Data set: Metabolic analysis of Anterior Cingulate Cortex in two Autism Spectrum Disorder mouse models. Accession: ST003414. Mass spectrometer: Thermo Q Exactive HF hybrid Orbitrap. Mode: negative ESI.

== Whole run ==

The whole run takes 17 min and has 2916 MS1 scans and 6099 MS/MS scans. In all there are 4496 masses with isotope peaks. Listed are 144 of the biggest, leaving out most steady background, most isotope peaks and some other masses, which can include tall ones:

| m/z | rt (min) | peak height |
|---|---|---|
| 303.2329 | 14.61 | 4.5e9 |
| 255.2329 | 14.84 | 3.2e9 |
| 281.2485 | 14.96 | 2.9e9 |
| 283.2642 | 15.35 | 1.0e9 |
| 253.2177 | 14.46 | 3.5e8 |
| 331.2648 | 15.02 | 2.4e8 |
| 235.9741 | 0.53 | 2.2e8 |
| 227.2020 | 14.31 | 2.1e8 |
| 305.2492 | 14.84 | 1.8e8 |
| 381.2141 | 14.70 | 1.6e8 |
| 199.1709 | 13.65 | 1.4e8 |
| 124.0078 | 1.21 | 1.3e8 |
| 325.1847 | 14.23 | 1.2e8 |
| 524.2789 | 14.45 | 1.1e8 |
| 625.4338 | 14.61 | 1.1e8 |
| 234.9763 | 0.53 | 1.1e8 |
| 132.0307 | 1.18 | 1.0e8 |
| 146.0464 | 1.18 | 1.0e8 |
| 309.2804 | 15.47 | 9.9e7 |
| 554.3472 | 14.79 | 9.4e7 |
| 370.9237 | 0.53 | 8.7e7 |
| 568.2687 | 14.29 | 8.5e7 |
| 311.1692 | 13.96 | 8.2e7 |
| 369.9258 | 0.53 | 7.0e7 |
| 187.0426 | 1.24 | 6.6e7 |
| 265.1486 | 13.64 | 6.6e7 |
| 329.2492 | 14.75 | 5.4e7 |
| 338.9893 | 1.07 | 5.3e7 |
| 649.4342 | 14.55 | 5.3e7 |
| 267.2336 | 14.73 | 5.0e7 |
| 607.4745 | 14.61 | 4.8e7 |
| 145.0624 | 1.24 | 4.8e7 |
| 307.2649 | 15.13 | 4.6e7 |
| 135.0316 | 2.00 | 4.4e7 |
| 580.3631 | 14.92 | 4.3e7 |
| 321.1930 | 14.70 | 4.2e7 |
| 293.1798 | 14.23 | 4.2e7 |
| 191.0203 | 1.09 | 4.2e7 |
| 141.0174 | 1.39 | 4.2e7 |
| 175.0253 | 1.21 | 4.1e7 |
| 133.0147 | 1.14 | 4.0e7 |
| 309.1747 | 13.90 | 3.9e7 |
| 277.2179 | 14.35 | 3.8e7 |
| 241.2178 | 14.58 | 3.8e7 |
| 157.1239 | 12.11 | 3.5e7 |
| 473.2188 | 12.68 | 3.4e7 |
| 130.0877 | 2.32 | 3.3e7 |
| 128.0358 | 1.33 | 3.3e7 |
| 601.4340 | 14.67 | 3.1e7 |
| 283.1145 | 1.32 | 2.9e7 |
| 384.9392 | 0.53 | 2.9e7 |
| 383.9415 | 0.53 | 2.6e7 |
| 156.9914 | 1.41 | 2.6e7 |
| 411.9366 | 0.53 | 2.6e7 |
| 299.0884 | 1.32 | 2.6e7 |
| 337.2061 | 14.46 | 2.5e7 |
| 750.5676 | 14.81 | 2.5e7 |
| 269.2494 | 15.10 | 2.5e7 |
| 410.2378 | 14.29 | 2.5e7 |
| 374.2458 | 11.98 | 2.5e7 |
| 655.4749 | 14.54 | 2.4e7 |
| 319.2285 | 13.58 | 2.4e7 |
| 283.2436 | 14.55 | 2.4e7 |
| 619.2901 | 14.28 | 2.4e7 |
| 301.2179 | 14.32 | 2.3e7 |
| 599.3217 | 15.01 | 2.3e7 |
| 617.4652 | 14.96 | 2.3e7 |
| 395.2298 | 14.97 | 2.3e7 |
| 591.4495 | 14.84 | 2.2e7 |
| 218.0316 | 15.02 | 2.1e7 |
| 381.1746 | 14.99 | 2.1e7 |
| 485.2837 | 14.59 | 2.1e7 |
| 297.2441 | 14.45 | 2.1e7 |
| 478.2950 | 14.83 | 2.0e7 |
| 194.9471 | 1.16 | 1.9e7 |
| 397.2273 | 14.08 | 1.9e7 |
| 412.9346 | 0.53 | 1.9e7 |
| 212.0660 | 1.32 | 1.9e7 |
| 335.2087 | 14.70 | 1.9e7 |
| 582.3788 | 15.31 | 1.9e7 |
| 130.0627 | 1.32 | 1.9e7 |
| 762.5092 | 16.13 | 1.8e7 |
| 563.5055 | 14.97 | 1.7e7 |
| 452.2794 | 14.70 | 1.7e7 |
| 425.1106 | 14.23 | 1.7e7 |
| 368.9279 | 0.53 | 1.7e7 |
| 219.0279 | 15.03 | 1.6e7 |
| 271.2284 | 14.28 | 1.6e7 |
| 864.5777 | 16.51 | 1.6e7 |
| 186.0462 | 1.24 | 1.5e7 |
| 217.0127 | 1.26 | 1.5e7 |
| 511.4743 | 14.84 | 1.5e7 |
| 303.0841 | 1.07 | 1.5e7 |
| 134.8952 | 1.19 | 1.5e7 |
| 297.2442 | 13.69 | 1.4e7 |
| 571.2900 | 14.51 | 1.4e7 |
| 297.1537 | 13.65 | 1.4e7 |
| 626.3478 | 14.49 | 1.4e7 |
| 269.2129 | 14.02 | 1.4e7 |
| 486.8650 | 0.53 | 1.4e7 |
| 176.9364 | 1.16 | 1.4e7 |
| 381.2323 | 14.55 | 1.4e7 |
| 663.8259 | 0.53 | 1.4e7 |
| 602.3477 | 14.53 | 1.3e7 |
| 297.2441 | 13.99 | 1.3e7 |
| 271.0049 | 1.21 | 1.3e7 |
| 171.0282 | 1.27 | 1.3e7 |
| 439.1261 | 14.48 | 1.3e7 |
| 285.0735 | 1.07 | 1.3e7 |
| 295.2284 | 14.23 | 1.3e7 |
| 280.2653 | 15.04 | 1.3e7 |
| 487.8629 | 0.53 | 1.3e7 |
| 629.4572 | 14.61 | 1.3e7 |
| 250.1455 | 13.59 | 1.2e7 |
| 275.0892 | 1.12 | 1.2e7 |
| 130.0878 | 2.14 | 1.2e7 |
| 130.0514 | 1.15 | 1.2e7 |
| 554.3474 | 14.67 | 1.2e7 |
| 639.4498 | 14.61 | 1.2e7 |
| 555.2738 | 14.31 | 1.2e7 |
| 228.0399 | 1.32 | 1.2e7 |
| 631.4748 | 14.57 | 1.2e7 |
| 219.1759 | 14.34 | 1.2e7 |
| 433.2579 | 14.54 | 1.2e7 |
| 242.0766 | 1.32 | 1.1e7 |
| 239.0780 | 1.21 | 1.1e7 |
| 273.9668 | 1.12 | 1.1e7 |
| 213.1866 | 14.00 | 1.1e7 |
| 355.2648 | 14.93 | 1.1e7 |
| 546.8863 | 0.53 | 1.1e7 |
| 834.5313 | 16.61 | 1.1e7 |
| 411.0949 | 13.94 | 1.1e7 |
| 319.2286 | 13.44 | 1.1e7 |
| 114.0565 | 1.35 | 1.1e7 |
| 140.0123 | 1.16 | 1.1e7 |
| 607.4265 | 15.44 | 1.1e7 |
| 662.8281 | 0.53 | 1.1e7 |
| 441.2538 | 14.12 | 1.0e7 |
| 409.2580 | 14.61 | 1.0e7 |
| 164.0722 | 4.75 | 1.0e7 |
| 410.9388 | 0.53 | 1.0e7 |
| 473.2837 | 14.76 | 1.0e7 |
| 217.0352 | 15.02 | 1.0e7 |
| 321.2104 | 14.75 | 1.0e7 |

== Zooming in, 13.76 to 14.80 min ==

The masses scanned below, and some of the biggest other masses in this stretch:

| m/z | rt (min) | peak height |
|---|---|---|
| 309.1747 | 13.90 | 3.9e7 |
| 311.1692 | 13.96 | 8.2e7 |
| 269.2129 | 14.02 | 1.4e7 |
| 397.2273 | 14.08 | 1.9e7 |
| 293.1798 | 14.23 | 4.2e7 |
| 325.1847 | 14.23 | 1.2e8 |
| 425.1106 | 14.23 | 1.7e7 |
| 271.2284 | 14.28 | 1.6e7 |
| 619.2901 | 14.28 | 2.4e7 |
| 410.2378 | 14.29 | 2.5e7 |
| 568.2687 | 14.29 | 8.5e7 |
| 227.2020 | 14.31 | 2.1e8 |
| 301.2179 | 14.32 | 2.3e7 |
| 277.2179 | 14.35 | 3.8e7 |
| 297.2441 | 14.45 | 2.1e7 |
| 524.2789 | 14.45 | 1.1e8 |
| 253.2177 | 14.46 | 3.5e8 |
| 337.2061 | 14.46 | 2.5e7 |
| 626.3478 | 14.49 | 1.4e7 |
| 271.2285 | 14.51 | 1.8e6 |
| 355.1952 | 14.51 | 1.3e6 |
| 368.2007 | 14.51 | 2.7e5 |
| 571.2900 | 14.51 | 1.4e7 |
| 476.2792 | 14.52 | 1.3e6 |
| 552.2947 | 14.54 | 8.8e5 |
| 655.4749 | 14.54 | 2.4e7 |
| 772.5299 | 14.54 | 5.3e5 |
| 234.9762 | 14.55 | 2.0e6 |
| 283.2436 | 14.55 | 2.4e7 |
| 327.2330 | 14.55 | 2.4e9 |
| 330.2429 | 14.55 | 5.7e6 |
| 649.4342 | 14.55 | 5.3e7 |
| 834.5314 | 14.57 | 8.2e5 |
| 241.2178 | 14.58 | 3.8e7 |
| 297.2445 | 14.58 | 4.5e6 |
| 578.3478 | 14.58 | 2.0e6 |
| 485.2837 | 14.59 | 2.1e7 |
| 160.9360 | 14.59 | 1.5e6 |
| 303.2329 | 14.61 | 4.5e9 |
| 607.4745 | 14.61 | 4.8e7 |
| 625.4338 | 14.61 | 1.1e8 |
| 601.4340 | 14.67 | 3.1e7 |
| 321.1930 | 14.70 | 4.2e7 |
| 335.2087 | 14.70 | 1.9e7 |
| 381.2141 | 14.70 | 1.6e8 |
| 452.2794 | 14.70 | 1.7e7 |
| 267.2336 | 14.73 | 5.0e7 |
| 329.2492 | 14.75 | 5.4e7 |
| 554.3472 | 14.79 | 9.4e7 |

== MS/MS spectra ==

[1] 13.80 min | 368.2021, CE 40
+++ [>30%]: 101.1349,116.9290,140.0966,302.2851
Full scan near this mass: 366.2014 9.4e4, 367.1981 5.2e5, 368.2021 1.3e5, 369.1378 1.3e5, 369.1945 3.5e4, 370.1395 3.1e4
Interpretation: Best ion formula, uncertain: C18H30N3O3S-. Some main peaks are unassigned, so the spectrum may be mixed.

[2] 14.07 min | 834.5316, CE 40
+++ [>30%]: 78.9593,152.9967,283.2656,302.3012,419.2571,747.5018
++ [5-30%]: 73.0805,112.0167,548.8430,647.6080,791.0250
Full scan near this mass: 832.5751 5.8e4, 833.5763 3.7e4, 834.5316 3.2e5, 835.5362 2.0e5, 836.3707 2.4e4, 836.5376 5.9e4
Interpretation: Ion C46H77NO10P-, likely [M-H]- of C46H78NO10P; structure open.
Assigned peaks:
78.9593 = O3P-
112.0167 = CH7NO3P-
152.9967 = C3H6O5P-
283.2656 = C18H35O2-
419.2571 = C21H40O6P-

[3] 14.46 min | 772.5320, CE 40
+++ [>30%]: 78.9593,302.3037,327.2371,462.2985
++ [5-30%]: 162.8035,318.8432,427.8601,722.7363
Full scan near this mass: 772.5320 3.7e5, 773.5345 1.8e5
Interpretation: Best ion formula, uncertain: C45H75NO7P-. Some main peaks are unassigned, so the spectrum may be mixed.

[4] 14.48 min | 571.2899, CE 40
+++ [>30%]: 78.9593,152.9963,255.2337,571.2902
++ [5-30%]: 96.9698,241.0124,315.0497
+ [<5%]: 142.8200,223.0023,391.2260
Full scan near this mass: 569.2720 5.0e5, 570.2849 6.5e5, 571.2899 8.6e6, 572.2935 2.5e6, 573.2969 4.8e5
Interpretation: [M-H]- of LPI 16:0, C25H49O12P (rule-based lipid annotation).
Assigned peaks:
78.9593 = O3P-
96.9698 = H2O4P-
152.9963 = C3H6O5P-
241.0124 = C6H10O8P-
255.2337 = C16H31O2-
315.0497 = C9H16O10P-
391.2260 = C19H36O6P- (loss of C6H12O6)
571.2902 = C25H48O12P- precursor

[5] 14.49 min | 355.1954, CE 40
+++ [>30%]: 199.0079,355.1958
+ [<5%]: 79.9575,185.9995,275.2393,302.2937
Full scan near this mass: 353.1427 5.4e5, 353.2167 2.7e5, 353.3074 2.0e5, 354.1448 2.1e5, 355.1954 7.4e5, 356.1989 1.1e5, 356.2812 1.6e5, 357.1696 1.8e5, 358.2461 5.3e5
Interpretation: Ion C19H31O4S-, likely [M-H]- of C19H32O4S; structure open.
Assigned peaks:
199.0079 = C8H7O4S- (loss of C11H24)
275.2393 = C19H31O- (loss of SO3)
355.1958 = C19H31O4S- precursor

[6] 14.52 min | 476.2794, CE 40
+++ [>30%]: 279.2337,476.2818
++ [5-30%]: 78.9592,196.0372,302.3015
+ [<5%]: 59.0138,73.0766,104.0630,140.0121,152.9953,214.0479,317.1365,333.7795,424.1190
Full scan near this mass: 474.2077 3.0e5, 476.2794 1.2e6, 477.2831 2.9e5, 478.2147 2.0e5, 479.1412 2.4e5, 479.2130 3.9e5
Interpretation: Fragments are those of a lysophosphatidylethanolamine. Mass fits LPE 18:2, C23H44NO7P, as [M-H]-.
Assigned peaks:
78.9592 = O3P-
140.0121 = C2H7NO4P-
279.2337 = C18H31O2- (loss of C5H12NO5P)
476.2818 = C23H43NO7P- precursor

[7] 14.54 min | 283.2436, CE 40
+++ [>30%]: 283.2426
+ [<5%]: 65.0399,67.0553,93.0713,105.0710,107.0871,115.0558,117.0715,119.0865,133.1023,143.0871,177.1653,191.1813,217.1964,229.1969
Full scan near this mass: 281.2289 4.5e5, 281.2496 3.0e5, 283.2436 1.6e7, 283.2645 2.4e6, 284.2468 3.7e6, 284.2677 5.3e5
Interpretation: Composition C21H31-; not identified further.
Assigned peaks:
65.0399 = C5H5-
67.0553 = C5H7-
93.0713 = C7H9- (loss of C14H22)
105.0710 = C8H9- (loss of C13H22)
107.0871 = C8H11- (loss of C13H20)
115.0558 = C9H7- (loss of C12H24)
117.0715 = C9H9- (loss of C12H22)
119.0865 = C9H11- (loss of C12H20)
133.1023 = C10H13- (loss of C11H18)
143.0871 = C11H11- (loss of C10H20)
177.1653 = C13H21- (loss of C8H10)
191.1813 = C14H23- (loss of C7H8)
217.1964 = C16H25- (loss of C5H6)
229.1969 = C17H25- (loss of C4H6)
283.2426 = C21H31- precursor

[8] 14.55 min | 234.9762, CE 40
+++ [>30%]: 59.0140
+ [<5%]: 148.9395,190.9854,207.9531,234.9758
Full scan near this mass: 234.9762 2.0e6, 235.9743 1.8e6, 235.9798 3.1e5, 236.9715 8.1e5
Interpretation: Ranked ion formulas (unconfirmed): C6H4ClN2O6-, score 0.22. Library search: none.

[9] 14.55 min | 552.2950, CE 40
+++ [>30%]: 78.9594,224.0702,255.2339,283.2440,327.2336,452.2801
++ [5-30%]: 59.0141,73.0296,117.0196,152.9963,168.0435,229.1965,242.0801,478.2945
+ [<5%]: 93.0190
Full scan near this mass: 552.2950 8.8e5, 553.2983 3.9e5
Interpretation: Ion C25H47NO10P-, likely [M-H]- of C25H48NO10P; structure open.
Assigned peaks:
59.0141 = C2H3O2-
73.0296 = C3H5O2-
78.9594 = O3P-
93.0190 = C2H5O4-
117.0196 = C4H5O4-
152.9963 = C3H6O5P-
168.0435 = C4H11NO4P-
224.0702 = C7H15NO5P-
229.1965 = C17H25-
242.0801 = C7H17NO6P-
255.2339 = C16H31O2-
283.2440 = C21H31-
327.2336 = C22H31O2-
452.2801 = C21H43NO7P- (loss of C4H4O3)
478.2945 = C23H45NO7P- (loss of C2H2O3)

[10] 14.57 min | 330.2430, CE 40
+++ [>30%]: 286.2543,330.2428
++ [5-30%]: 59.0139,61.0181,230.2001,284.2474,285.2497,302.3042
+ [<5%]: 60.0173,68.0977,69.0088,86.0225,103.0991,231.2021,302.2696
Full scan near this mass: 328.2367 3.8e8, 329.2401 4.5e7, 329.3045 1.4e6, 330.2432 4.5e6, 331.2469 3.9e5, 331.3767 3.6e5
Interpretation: Precursor loses CO2 to 286.2543. No formula scored well. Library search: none.

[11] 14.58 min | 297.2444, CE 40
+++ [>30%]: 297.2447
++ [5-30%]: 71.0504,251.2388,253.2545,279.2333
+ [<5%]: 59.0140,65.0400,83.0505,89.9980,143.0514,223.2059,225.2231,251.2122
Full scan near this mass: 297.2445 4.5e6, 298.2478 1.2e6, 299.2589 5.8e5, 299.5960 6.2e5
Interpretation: Composition C18H33O3-; not identified further. Likely class: Fatty Acyls.
Assigned peaks:
59.0140 = C2H3O2-
65.0400 = C5H5-
71.0504 = C4H7O-
83.0505 = C5H7O-
225.2231 = C15H29O- (loss of C3H4O2)
251.2388 = C17H31O- (loss of CH2O2)
253.2545 = C17H33O- (loss of CO2)
279.2333 = C18H31O2- (loss of H2O)
297.2447 = C18H33O3- precursor

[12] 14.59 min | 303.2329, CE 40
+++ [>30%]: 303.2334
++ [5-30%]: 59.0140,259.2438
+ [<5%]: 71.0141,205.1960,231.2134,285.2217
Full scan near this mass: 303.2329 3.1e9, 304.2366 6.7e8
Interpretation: Ion C20H31O2-, likely [M-H]- of C20H32O2; structure open. Likely class: Fatty Acyls.
Assigned peaks:
59.0140 = C2H3O2-
71.0141 = C3H3O2-
205.1960 = C15H25- (loss of C5H6O2)
231.2134 = C17H27- (loss of C3H4O2)
259.2438 = C19H31- (loss of CO2)
303.2334 = C20H31O2- precursor

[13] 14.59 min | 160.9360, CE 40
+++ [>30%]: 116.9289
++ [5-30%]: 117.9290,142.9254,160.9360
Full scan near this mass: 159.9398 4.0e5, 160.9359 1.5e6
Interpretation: Likely inorganic or metal-containing ion.

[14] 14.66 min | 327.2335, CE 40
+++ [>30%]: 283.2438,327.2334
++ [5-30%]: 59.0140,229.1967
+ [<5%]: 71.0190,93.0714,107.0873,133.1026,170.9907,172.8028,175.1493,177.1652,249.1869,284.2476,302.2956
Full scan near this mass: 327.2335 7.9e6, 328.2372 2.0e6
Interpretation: Lipid FA 22:6 (C22H32O2, [M-H]-); chains and positions are not fixed.
Assigned peaks:
59.0140 = C2H3O2-
107.0873 = C8H11-
177.1652 = C13H21- (loss of C9H10O2)
229.1967 = C17H25- (loss of C5H6O2)
283.2438 = C21H31- (loss of CO2)
327.2334 = C22H31O2- precursor

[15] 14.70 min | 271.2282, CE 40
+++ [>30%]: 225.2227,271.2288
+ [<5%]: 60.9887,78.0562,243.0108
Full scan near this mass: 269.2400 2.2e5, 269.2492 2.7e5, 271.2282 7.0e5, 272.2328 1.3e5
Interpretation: Composition C16H31O3-; not identified further.
Assigned peaks:
225.2227 = C15H29O- (loss of CH2O2)
271.2288 = C16H31O3- precursor

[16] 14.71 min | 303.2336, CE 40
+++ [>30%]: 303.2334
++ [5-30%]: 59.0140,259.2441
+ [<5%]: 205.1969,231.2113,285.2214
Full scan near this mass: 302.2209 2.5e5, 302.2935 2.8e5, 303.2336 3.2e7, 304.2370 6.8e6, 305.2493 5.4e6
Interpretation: Lipid FA 20:4 (C20H32O2, [M-H]-), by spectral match.
Assigned peaks:
59.0140 = C2H3O2-
205.1969 = C15H25- (loss of C5H6O2)
259.2441 = C19H31- (loss of CO2)
303.2334 = C20H31O2- precursor

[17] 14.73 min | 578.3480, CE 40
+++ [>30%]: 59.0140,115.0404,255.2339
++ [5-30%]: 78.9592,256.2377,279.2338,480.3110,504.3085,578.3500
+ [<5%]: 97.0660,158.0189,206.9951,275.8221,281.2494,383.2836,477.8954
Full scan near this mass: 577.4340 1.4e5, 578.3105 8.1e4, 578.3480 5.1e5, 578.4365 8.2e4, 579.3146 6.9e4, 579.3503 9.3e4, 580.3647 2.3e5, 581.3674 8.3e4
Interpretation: Ion C28H53NO9P-, likely [M-H]- of C28H54NO9P; structure open. Likely class: Glycerophospholipids.
Assigned peaks:
59.0140 = C2H3O2-
78.9592 = O3P-
97.0660 = C6H9O-
115.0404 = C5H7O3-
255.2339 = C16H31O2-
279.2338 = C18H31O2-
281.2494 = C18H33O2-
480.3110 = C23H47NO7P- (loss of C5H6O2)
578.3500 = C28H53NO9P- precursor

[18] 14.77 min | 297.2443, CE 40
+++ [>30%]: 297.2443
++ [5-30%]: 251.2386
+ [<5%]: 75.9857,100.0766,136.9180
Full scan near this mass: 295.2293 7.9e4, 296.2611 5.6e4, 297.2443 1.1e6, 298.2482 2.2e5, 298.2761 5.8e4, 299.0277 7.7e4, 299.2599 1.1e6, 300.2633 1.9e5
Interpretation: Composition C18H33O3-; not identified further. Likely class: Fatty Acyls.
Assigned peaks:
251.2386 = C17H31O- (loss of CH2O2)
297.2443 = C18H33O3- precursor

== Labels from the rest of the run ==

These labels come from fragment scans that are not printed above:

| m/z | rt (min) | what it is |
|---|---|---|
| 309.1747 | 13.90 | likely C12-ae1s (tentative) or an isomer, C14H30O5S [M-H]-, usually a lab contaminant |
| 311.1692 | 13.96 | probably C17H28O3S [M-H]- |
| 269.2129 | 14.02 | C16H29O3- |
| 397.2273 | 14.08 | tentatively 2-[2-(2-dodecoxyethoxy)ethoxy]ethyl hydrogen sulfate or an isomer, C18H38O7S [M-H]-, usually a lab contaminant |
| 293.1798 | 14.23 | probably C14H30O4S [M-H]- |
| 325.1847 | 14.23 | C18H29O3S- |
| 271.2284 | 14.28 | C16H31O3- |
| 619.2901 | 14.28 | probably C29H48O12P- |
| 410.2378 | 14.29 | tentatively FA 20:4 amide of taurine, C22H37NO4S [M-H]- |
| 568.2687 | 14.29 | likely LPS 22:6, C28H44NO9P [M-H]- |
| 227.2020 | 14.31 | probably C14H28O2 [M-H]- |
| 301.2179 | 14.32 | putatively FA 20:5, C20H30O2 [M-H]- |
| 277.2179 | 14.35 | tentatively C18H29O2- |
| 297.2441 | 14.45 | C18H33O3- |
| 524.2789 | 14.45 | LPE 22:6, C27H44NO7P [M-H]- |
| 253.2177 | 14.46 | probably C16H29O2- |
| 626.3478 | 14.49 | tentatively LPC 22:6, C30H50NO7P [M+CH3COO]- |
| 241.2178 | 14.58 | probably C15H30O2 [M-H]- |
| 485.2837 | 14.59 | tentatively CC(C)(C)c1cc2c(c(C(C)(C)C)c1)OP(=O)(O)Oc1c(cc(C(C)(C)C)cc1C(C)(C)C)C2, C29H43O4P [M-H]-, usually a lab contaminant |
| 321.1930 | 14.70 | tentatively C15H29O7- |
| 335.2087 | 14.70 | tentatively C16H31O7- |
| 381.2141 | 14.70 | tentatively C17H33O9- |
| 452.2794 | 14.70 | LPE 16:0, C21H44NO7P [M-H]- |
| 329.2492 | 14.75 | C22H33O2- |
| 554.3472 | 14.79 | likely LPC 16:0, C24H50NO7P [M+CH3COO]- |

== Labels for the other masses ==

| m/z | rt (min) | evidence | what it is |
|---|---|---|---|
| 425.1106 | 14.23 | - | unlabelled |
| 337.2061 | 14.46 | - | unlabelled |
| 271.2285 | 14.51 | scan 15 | C16H31O3- |
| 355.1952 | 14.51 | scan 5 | probably C19H32O4S [M-H]- |
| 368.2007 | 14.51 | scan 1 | tentatively C18H30N3O3S- (the spectrum may be mixed) |
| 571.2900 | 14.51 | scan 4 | LPI 16:0, C25H49O12P [M-H]- |
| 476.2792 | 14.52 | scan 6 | LPE 18:2, C23H44NO7P [M-H]- |
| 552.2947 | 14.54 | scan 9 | probably C25H48NO10P [M-H]- |
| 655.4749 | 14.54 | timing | probably [2M-H]- of the molecule that gives 327.2330 (FA 22:6) |
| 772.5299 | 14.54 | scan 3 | tentatively C45H75NO7P- (the spectrum may be mixed) |
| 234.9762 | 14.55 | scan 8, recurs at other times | unlabelled (perhaps background, or a peak's tail) |
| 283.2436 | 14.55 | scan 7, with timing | C21H31-, probably an in-source fragment of the molecule that gives 327.2330 (FA 22:6) |
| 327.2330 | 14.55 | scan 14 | FA 22:6, C22H32O2 [M-H]- |
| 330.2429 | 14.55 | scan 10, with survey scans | probably an isotope peak of 327.2330 |
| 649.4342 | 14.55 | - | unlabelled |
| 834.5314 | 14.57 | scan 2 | probably C46H78NO10P [M-H]- |
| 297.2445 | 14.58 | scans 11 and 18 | C18H33O3- |
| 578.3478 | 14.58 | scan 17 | probably C28H54NO9P [M-H]- |
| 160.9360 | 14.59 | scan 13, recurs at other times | probably an inorganic or metal-containing ion (perhaps background, or a peak's tail) |
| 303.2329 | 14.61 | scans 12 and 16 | putatively FA 20:4, C20H32O2 [M-H]- |
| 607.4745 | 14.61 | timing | probably [2M-H]- of the molecule that gives 303.2329 (putatively FA 20:4) |
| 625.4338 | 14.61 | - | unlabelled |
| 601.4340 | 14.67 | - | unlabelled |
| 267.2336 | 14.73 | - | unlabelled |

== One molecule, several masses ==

- At 14.55 min, 3 masses probably come from one molecule, FA 22:6 (C22H32O2): 327.2330 [M-H]-, 655.4749 [2M-H]- and 283.2436 fragment.
- At 14.61 min, 2 masses probably come from one molecule, putatively FA 20:4 (C20H32O2): 303.2329 [M-H]- and 607.4745 [2M-H]-.